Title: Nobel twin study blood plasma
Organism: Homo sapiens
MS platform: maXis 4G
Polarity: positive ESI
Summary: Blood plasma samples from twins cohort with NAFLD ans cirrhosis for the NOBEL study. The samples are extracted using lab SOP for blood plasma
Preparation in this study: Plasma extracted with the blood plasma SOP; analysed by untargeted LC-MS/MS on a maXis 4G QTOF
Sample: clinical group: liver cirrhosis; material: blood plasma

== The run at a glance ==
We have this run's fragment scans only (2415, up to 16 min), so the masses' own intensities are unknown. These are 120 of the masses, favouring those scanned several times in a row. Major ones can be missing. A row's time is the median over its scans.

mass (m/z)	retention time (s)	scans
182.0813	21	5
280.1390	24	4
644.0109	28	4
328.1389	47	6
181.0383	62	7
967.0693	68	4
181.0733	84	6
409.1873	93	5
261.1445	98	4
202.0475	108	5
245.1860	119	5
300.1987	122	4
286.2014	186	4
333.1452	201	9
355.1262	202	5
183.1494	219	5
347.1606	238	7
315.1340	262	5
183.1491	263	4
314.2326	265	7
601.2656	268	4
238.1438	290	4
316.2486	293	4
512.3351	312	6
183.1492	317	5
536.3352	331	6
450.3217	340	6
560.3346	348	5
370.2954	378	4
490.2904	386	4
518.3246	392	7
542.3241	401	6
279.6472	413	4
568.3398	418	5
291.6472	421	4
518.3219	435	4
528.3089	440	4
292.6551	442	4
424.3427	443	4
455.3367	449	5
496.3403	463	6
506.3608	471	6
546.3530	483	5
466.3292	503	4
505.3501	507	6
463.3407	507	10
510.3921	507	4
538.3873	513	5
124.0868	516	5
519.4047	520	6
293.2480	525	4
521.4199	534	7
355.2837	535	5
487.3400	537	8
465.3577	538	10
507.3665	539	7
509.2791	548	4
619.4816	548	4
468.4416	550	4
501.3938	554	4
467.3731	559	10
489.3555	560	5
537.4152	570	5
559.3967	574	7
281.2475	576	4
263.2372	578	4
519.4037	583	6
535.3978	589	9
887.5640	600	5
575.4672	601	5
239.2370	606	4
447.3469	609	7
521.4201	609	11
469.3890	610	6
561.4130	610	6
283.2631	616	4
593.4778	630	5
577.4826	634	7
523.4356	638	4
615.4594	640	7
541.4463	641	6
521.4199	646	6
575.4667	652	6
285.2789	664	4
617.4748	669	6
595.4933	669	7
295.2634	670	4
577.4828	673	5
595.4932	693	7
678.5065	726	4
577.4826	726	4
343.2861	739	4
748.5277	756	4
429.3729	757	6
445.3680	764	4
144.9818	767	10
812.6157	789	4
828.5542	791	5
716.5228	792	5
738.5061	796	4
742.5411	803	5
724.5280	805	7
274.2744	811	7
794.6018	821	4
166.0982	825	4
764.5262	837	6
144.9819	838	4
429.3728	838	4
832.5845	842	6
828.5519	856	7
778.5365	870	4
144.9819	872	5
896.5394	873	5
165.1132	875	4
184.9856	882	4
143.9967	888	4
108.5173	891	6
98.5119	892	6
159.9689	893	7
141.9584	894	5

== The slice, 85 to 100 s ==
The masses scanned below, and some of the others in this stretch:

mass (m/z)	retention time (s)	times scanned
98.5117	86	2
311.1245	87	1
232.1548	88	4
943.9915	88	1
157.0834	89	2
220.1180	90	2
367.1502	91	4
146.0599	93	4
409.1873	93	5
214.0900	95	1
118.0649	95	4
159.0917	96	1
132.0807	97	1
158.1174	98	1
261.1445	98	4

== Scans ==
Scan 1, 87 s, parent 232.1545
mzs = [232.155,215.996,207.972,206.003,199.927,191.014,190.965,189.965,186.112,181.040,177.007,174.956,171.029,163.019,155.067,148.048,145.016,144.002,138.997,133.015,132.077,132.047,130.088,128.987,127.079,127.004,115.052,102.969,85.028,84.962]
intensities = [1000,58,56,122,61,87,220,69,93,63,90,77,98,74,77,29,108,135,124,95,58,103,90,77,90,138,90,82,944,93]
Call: Best ion formula, uncertain: C11H22NO4+.

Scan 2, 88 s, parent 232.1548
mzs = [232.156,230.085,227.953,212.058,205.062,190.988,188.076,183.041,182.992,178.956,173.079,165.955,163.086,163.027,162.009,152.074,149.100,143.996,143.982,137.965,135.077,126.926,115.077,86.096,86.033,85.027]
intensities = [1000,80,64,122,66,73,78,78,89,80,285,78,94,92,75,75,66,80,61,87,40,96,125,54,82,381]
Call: Losses from the precursor: C6H10O4 to 86.096. Small ions: 86.096 C5H12N+.

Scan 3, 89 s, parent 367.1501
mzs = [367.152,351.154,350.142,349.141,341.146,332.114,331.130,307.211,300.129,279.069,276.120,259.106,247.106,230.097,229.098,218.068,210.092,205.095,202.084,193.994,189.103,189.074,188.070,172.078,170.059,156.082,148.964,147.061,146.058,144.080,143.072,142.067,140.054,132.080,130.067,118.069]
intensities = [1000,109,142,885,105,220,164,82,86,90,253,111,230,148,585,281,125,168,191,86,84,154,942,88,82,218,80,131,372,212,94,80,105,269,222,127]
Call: Best ion formula, uncertain: C17H23N2O7+. This scan alone may not settle the call.

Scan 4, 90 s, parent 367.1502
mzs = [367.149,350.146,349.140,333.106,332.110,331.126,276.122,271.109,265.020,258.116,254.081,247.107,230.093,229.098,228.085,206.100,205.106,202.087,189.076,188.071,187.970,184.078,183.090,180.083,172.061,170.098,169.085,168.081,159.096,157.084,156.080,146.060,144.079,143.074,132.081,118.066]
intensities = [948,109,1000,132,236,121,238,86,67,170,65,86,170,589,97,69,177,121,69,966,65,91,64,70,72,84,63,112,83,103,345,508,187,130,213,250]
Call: [M+H]+ of C17H22N2O7; probably 1-beta-D-Glucopyranosyl-L-tryptophan, NC(Cc1cn(C2OC(CO)C(O)C(O)C2O)c2ccccc12)C(=O)O or a near isomer.
Structure candidates for C17H22N2O7 [M+H]+, most likely first:
- 1-beta-D-Glucopyranosyl-L-tryptophan, NC(Cc1cn(C2OC(CO)C(O)C(O)C2O)c2ccccc12)C(=O)O, p=18%
- Tryptophan 2-C-mannoside, NC(Cc1c(C2OC(CO)C(O)C(O)C2O)[nH]c2ccccc12)C(=O)O, p=11%
- something else, p=71%
Assigned peaks:
- 118.066 C8H8N+
- 132.081 C9H10N+
- 143.074 C10H9N+•
- 146.060 C9H8NO+
- 168.081 C12H10N+
- 169.085 C9H13O3+
- 172.061 C7H10NO4+
- 188.071 C11H10NO2+
- 202.087 C12H12NO2+
- 205.106 C9H17O5+
- 230.093 C14H14O3+•
- 247.107 C13H15N2O3+
- 254.081 C15H12NO3+
- 349.140 C17H21N2O6+ loss of H2O
- 367.149 C17H23N2O7+ precursor

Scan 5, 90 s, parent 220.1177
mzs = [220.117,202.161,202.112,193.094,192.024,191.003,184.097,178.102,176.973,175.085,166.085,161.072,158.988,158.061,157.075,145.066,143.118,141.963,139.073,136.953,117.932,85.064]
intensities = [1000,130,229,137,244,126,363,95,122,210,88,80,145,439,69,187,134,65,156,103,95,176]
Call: Ion formula C9H18NO5+; adduct and structure open. This scan alone may not settle the call.

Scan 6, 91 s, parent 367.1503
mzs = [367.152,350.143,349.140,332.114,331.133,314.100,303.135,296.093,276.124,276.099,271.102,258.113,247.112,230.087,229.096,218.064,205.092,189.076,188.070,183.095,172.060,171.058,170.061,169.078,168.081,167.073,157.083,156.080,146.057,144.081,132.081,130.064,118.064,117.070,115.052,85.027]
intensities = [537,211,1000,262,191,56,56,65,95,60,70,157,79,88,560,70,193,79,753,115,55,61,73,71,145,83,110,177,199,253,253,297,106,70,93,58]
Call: [M+H]+ of C17H22N2O7; probably 1-beta-D-Glucopyranosyl-L-tryptophan, NC(Cc1cn(C2OC(CO)C(O)C(O)C2O)c2ccccc12)C(=O)O or a near isomer.
Assigned peaks:
- 117.070 C9H9+
- 118.064 C8H8N+
- 132.081 C9H10N+
- 144.081 C10H10N+
- 156.080 C11H10N+
- 168.081 C12H10N+
- 172.060 C7H10NO4+
- 188.070 C11H10NO2+
- 229.096 C13H13N2O2+
- 276.124 C15H18NO4+ loss of C2H5NO3
- 296.093 C17H14NO4+
- 349.140 C17H21N2O6+ loss of H2O
- 367.152 C17H23N2O7+ precursor

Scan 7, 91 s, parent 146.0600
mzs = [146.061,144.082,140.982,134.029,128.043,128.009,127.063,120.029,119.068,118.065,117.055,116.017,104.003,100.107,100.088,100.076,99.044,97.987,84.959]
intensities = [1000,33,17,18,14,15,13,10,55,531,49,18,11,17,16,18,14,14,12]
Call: Ion formula C9H8NO+; adduct and structure open. This scan alone may not settle the call.
Assigned peaks:
- 118.065 C8H8N+ loss of CO
- 146.061 C9H8NO+ precursor

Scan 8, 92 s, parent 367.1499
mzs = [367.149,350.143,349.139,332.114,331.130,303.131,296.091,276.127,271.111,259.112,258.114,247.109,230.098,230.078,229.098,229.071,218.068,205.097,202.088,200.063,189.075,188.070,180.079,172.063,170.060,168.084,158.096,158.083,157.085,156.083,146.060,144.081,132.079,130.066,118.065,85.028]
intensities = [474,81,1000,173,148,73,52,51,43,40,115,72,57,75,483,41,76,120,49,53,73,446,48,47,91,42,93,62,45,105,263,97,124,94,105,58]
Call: [M+H]+ of C17H22N2O7; probably 1-beta-D-Glucopyranosyl-L-tryptophan, NC(Cc1cn(C2OC(CO)C(O)C(O)C2O)c2ccccc12)C(=O)O or a near isomer.
Assigned peaks:
- 85.028 C4H5O2+
- 118.065 C8H8N+
- 144.081 C10H10N+
- 146.060 C9H8NO+
- 158.096 C11H12N+
- 170.060 C11H8NO+
- 188.070 C11H10NO2+
- 205.097 C11H13N2O2+
- 229.071 C10H13O6+
- 229.098 C13H13N2O2+
- 296.091 C17H14NO4+
- 349.139 C17H21N2O6+ loss of H2O
- 367.149 C17H23N2O7+ precursor

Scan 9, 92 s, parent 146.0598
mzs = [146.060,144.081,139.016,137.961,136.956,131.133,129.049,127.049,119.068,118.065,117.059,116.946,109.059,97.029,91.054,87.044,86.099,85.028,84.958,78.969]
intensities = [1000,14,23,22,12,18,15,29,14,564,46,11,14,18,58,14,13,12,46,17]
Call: Ion formula C9H8NO+; adduct and structure open. This scan alone may not settle the call.
Assigned peaks:
- 91.054 C7H7+ loss of C2HNO
- 118.065 C8H8N+ loss of CO
- 146.060 C9H8NO+ precursor

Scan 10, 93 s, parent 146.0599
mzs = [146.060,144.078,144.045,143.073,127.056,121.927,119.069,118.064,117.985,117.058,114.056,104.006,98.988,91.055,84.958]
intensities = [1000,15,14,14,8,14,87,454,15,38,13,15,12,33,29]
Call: Ion formula C9H8NO+; adduct and structure open. This scan alone may not settle the call.
Assigned peaks:
- 118.064 C8H8N+ loss of CO
- 146.060 C9H8NO+ precursor

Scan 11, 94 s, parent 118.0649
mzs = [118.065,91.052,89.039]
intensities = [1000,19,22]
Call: Best ion formula, uncertain: C8H8N+.
Assigned peaks:
- 89.039 C7H5+ loss of CH3N
- 118.065 C8H8N+ precursor

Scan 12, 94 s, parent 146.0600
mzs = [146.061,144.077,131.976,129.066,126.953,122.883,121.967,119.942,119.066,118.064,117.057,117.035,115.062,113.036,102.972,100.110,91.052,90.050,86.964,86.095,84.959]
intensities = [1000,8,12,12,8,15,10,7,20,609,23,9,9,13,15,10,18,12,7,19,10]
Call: Ion formula C9H8NO+; adduct and structure open. This scan alone may not settle the call.
Assigned peaks:
- 118.064 C8H8N+ loss of CO
- 146.061 C9H8NO+ precursor

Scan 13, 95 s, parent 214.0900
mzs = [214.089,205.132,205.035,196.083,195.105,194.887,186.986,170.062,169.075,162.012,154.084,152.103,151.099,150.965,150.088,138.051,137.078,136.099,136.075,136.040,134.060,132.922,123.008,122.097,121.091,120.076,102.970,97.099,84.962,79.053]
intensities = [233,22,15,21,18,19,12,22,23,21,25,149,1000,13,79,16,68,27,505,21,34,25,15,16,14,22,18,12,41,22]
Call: Likely formula C10H15NO2S ([M+H]+, ion C10H16NO2S+). Class: Pyridines and derivatives. This scan alone may not settle the call.
Structure candidates for C10H15NO2S [M+H]+, most likely first:
- 4-methoxy-3,5-dimethyl-2-(methylsulfinylmethyl)pyridine, COc1c(C)cnc(CS(C)=O)c1C, p=14%
- something else, p=86%
Assigned peaks:
- 136.075 C8H10NO+ loss of C2H6OS
- 151.099 C9H13NO+•
- 214.089 C10H16NO2S+ precursor

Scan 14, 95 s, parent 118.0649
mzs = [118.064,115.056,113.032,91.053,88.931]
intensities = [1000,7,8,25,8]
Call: Best ion formula, uncertain: C8H8N+.

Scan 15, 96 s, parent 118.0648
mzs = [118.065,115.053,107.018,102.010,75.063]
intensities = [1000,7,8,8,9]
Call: Ion formula C8H8N+; adduct and structure open. This scan alone may not settle the call.

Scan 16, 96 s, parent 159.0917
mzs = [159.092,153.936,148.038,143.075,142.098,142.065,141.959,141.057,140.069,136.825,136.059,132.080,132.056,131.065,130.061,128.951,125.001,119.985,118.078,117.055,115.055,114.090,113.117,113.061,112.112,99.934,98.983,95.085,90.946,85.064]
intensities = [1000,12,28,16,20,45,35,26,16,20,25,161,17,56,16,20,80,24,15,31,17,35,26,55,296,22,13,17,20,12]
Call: Likely formula C10H10N2 ([M+H]+, ion C10H11N2+).

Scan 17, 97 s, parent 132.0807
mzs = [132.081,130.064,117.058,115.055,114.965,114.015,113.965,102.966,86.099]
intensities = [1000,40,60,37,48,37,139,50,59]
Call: Ion formula C9H10N+; adduct and structure open. This scan alone may not settle the call.

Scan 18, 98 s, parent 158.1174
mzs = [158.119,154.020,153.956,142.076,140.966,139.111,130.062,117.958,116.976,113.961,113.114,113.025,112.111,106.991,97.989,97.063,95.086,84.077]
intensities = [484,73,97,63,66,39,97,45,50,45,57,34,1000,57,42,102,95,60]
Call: Ion formula C8H16NO2+; adduct and structure open. This scan alone may not settle the call.

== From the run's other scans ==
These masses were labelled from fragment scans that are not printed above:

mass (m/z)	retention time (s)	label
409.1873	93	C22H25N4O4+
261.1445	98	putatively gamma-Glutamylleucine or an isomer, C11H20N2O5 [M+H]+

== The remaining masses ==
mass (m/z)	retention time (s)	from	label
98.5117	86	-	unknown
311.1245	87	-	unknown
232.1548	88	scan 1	tentatively C11H22NO4+
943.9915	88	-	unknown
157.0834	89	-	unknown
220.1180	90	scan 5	probably C9H18NO5+
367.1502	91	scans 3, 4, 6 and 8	likely 1-beta-D-Glucopyranosyl-L-tryptophan or an isomer, C17H22N2O7 [M+H]+
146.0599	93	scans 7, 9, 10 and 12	probably C9H8NO+
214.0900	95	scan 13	probably C10H15NO2S [M+H]+
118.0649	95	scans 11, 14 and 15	tentatively C8H8N+
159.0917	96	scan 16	probably C10H10N2 [M+H]+
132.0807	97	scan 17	probably C9H10N+
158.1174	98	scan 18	probably C8H16NO2+